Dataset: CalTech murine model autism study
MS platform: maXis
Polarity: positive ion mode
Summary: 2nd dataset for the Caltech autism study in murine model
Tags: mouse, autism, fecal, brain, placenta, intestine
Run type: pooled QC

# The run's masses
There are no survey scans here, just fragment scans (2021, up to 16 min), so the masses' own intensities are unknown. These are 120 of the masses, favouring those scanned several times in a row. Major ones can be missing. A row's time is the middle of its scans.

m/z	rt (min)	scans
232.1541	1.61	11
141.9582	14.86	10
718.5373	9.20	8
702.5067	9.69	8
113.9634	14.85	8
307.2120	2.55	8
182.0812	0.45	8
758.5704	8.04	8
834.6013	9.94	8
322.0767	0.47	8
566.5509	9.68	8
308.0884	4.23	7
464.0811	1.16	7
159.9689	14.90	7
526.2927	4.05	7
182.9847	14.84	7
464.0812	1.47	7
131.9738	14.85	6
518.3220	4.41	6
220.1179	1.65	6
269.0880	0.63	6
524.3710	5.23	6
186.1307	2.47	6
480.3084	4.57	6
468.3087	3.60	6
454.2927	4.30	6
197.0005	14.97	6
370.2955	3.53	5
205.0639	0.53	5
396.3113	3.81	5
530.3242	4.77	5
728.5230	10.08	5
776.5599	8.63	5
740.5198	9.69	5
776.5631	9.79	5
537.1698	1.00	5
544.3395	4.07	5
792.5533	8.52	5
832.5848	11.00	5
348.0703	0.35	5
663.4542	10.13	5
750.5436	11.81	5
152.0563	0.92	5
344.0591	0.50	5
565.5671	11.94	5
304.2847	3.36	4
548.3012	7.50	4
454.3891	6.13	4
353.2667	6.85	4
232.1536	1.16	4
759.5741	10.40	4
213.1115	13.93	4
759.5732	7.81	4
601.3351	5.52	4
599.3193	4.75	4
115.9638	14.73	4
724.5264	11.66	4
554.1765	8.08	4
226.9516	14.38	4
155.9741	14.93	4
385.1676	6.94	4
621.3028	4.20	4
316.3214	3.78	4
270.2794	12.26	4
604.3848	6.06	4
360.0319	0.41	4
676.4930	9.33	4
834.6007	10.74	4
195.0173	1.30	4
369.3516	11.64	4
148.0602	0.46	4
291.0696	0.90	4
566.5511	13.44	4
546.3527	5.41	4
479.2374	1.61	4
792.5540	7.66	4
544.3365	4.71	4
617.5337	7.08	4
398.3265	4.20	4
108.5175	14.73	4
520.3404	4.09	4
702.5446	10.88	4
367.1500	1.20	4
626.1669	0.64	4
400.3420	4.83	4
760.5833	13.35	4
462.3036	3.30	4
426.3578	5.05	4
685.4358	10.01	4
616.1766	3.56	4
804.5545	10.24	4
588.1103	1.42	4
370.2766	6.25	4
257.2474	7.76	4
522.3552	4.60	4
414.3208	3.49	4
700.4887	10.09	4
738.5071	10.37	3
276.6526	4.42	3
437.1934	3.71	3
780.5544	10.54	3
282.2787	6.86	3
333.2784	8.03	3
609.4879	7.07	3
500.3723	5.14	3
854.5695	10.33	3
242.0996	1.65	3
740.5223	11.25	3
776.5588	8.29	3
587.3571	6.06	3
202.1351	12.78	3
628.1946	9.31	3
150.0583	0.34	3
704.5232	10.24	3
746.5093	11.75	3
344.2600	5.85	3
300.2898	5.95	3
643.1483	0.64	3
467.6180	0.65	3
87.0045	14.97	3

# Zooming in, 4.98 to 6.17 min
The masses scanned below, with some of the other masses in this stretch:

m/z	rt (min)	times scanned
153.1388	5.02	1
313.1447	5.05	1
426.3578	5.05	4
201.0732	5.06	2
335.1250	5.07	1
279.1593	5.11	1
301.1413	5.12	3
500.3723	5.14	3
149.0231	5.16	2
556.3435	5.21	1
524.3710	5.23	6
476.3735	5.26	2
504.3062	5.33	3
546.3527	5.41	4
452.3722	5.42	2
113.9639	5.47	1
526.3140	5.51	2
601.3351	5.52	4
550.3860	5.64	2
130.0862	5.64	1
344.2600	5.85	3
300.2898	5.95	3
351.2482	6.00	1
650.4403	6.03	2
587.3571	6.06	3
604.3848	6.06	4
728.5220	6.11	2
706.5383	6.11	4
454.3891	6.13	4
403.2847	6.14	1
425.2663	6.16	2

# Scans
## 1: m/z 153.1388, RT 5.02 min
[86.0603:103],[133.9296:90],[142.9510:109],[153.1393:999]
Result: Tentative composition C9H17N2+.

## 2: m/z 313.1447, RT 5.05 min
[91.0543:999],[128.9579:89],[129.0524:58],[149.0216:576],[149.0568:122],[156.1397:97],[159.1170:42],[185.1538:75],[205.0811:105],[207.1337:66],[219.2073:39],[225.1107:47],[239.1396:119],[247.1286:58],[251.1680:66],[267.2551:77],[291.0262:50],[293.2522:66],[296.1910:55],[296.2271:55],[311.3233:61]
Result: Tentatively Benzyl butyl phthalate, CCCCOC(=O)c1ccccc1C(=O)OCc1ccccc1 or a related isomer (C19H20O4, [M+H]+). This scan alone may not settle the call. Confidence 0.53.
Peaks: 91.0543 = C7H7+ | 159.1170 = C12H15+ | 225.1107 = C12H17O4+ (C7H4 lost)

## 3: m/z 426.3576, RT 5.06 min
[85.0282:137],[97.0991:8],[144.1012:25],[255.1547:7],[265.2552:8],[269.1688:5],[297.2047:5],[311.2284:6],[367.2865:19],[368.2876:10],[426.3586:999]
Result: C25H47NO4, seen as [M+H]+: CAR 18:1.
Peaks: 85.0282 = C4H5O2+ | 144.1012 = C7H14NO2+ | 426.3586 = C25H48NO4+ (precursor)

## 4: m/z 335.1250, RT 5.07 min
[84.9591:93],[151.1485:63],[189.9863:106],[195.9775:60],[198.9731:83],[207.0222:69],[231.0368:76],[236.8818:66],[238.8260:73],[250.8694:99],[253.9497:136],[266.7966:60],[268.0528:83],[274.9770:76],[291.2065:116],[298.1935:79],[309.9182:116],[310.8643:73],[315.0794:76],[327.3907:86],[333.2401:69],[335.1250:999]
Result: Composition C19H20NaO4+; not identified further. Another ion of the same compound would help confirm this.

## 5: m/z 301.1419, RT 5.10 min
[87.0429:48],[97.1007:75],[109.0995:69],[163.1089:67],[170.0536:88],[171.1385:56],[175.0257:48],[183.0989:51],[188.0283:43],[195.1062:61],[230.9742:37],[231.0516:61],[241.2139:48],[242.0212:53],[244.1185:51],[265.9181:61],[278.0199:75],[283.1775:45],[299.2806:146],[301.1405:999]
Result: Tentative composition C16H22NaO4+. Another ion of the same compound would help confirm this.

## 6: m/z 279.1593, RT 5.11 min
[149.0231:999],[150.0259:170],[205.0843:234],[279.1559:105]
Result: Ion C16H23O4+, likely [M+H]+ of C16H22O4; structure open. This scan alone may not settle the call. Confidence 0.84.
Peaks: 149.0231 = C8H5O3+ | 279.1559 = C16H23O4+ (precursor)
Possible structures for C16H22O4 [M+H]+ (probability): 0.13 Dibutyl phthalate, CCCCOC(=O)c1ccccc1C(=O)OCCCC | 0.04 Dibutyl terephthalate, CCCCOC(=O)c1ccc(C(=O)OCCCC)cc1 | 0.03 Octyl hydrogen phthalate, CCCCCCCCOC(=O)c1ccccc1C(=O)O | 0.80 other

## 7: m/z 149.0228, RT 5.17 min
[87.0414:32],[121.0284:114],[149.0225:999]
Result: Tentative composition C8H5O3+. This scan alone may not settle the call. Confidence 0.79.
Peaks: 121.0284 = C7H5O2+ (CO lost) | 149.0225 = C8H5O3+ (precursor)

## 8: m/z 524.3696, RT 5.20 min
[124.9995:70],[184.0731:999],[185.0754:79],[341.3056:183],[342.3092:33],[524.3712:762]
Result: Composition C26H55NO7P+; not identified further. Confidence 1.00. Class: Glycerophospholipids.
Peaks: 124.9995 = C2H6O4P+ | 184.0731 = C5H15NO4P+ | 341.3056 = C21H41O3+ | 524.3712 = C26H55NO7P+ (precursor)

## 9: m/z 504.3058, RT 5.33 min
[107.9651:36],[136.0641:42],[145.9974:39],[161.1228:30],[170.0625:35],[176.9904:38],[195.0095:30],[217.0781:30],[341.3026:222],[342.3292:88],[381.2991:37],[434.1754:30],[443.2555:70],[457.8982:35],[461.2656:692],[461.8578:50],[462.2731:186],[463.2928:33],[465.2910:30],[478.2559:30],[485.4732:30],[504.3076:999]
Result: Composition C23H48NNaO7P+; not identified further. This scan alone may not settle the call.

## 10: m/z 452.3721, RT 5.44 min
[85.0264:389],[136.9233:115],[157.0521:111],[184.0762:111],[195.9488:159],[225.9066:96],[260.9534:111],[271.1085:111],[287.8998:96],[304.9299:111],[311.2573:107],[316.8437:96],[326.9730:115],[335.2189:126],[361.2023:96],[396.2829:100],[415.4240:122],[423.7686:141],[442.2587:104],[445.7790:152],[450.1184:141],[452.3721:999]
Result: Tentative composition C27H50NO4+. This scan alone may not settle the call. Much of the strong signal is not assigned to this ion.

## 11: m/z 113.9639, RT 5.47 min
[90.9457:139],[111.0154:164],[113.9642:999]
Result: Likely inorganic or metal-containing ion. This scan alone may not settle the call. Confidence 0.77.

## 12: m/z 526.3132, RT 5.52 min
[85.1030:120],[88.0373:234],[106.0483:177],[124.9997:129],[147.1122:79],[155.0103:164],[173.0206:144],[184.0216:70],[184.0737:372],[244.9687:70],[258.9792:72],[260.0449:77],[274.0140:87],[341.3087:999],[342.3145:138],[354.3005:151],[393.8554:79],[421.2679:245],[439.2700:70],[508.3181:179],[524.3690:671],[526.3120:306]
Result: Composition C24H49NO9P+; not identified further. This scan alone may not settle the call.

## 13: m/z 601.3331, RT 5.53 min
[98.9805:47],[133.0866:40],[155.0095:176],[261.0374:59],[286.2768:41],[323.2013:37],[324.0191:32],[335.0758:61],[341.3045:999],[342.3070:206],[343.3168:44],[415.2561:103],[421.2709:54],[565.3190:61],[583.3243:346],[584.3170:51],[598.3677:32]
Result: Lipid LPI 18:0 (C27H53O12P, [M+H]+); chains and positions are not fixed. Confidence 0.91.
Peaks: 133.0866 = C6H13O3+ | 155.0095 = C3H8O5P+ | 261.0374 = C6H14O9P+ | 341.3045 = C21H41O3+ | 421.2709 = C21H42O6P+ | 583.3243 = C27H52O11P+ (H2O lost)

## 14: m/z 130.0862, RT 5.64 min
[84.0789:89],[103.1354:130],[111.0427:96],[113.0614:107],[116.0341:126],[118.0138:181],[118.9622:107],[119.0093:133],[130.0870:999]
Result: Composition C6H12NO2+; not identified further.

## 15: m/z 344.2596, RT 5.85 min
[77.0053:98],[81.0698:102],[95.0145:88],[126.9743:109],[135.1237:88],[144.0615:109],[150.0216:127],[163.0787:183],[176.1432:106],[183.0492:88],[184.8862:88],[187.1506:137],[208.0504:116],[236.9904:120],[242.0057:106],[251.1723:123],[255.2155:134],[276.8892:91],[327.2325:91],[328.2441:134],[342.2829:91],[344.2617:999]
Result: Losses from the precursor: NH3 to 327.2325. By mass alone: 81.0698 C6H9+.

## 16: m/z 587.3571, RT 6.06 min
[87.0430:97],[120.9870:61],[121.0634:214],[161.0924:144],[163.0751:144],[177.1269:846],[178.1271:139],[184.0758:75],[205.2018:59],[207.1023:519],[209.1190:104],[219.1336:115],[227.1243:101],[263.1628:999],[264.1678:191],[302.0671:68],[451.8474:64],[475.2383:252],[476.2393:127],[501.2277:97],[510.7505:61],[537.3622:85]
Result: [M+H]+ of C34H50O8; probably Cc1cc(CCC(=O)OCCOCCOCCOC(=O)CCc2cc(C)c(O)c(C(C)(C)C)c2)cc(C(C)(C)C)c1O or a near isomer. Confidence 0.74.
Peaks: 87.0430 = C4H7O2+ | 163.0751 = C10H11O2+ | 177.1269 = C12H17O+ | 263.1628 = C16H23O3+ | 476.2393 = C26H36O8+•
Possible structures for C34H50O8 [M+H]+ (probability): 0.45 Cc1cc(CCC(=O)OCCOCCOCCOC(=O)CCc2cc(C)c(O)c(C(C)(C)C)c2)cc(C(C)(C)C)c1O | 0.55 other

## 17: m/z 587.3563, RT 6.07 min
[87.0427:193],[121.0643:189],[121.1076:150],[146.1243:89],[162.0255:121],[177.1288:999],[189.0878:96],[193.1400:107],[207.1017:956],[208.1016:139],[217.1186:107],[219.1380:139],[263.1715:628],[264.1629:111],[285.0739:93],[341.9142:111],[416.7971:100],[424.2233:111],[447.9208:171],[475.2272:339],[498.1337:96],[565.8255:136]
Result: Tentative composition C34H51O8+.

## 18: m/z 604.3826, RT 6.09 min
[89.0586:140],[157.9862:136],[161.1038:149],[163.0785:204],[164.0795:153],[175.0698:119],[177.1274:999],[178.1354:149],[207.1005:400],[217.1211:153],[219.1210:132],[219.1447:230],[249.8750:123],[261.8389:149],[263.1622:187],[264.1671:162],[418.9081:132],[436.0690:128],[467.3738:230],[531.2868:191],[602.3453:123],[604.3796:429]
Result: Elutes with scan 16, and the two masses fit one molecule, C34H50O8, as [M+H]+ there and [M+NH4]+ here. [M+NH4]+ of C34H50O8; best candidate, uncertain: Cc1cc(CCC(=O)OCCOCCOCCOC(=O)CCc2cc(C)c(O)c(C(C)(C)C)c2)cc(C(C)(C)C)c1O. Confidence 0.51.
Peaks: 177.1274 = C12H17O+ | 178.1354 = C12H18O+• | 207.1005 = C12H15O3+ | 217.1211 = C14H17O2+ | 467.3738 = C28H51O5+ | 604.3796 = C34H54NO8+ (precursor)
Possible structures for C34H50O8 [M+NH4]+ (probability): 0.51 Cc1cc(CCC(=O)OCCOCCOCCOC(=O)CCc2cc(C)c(O)c(C(C)(C)C)c2)cc(C(C)(C)C)c1O | 0.49 other

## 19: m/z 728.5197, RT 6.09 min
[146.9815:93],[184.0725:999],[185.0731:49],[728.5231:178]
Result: Tentative composition C38H76NNaO8P+. Confidence 0.87.
Peaks: 146.9815 = C2H5NaO4P+ | 728.5231 = C38H76NNaO8P+ (precursor)

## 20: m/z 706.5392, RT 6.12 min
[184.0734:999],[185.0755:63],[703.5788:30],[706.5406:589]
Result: Level 3: PC 30:0 | C38H76NO8P | [M+H]+.
Peaks: 184.0734 = C5H15NO4P+ | 706.5406 = C38H77NO8P+ (precursor)

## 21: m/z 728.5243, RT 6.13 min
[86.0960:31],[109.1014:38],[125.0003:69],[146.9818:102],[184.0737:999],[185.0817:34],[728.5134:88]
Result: Ion C40H75NO8P+, likely [M+H]+ of C40H74NO8P; structure open. Confidence 0.88.
Peaks: 125.0003 = C2H6O4P+ | 184.0737 = C5H15NO4P+ | 728.5134 = C40H75NO8P+ (precursor)

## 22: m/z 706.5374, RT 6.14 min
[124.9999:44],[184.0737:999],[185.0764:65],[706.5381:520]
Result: Level 3: PC 30:0 | C38H76NO8P | [M+H]+. Only the total of carbons and double bonds is known.
Peaks: 124.9999 = C2H6O4P+ | 184.0737 = C5H15NO4P+ | 706.5381 = C38H77NO8P+ (precursor)

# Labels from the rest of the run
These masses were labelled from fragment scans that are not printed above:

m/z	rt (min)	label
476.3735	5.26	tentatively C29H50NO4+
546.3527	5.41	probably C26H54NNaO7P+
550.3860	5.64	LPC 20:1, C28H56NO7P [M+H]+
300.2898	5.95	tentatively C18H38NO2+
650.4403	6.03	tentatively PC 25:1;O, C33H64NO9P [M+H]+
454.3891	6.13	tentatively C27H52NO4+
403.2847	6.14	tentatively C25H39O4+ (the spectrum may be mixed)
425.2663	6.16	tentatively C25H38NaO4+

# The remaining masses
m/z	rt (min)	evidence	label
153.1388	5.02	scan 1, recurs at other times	tentatively C9H17N2+ (perhaps background, or a peak's tail)
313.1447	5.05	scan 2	tentatively Benzyl butyl phthalate or an isomer, C19H20O4 [M+H]+, usually a lab contaminant
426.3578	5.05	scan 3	putatively CAR 18:1, C25H47NO4 [M+H]+
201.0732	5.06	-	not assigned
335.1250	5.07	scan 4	probably C19H20NaO4+
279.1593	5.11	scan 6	probably C16H22O4 [M+H]+
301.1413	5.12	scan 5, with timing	probably [M+Na]+ of the molecule that gives 279.1593 (C16H22O4)
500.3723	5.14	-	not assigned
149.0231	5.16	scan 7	tentatively C8H5O3+
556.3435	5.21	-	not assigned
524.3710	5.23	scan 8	C26H55NO7P+
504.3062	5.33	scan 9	probably C23H48NNaO7P+
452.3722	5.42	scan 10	tentatively C27H50NO4+ (the spectrum may be mixed)
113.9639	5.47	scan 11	probably an inorganic or metal-containing ion
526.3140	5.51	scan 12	probably C24H49NO9P+
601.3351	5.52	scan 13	LPI 18:0, C27H53O12P [M+H]+
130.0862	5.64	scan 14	probably C6H12NO2+
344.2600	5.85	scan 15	not assigned
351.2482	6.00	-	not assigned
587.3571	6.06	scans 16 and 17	likely Cc1cc(CCC(=O)OCCOCCOCCOC(=O)CCc2cc(C)c(O)c(C(C)(C)C)c2)cc(C(C)(C)C)c1O or an isomer, C34H50O8 [M+H]+, usually a lab contaminant
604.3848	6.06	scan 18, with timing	probably [M+NH4]+ of the molecule that gives 587.3571 (C34H50O8), usually a lab contaminant
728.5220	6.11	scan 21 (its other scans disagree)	probably C40H74NO8P [M+H]+
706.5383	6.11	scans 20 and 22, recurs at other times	PC 30:0, C38H76NO8P [M+H]+ (perhaps background, or a peak's tail)

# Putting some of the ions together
- At 5.11 min, 2 masses probably come from one molecule, C16H22O4: 279.1593 [M+H]+ and 301.1413 [M+Na]+.
- At 6.06 min, 2 masses probably come from one molecule, likely Cc1cc(CCC(=O)OCCOCCOCCOC(=O)CCc2cc(C)c(O)c(C(C)(C)C)c2)cc(C(C)(C)C)c1O or an isomer (C34H50O8), usually a lab contaminant: 587.3571 [M+H]+ and 604.3848 [M+NH4]+.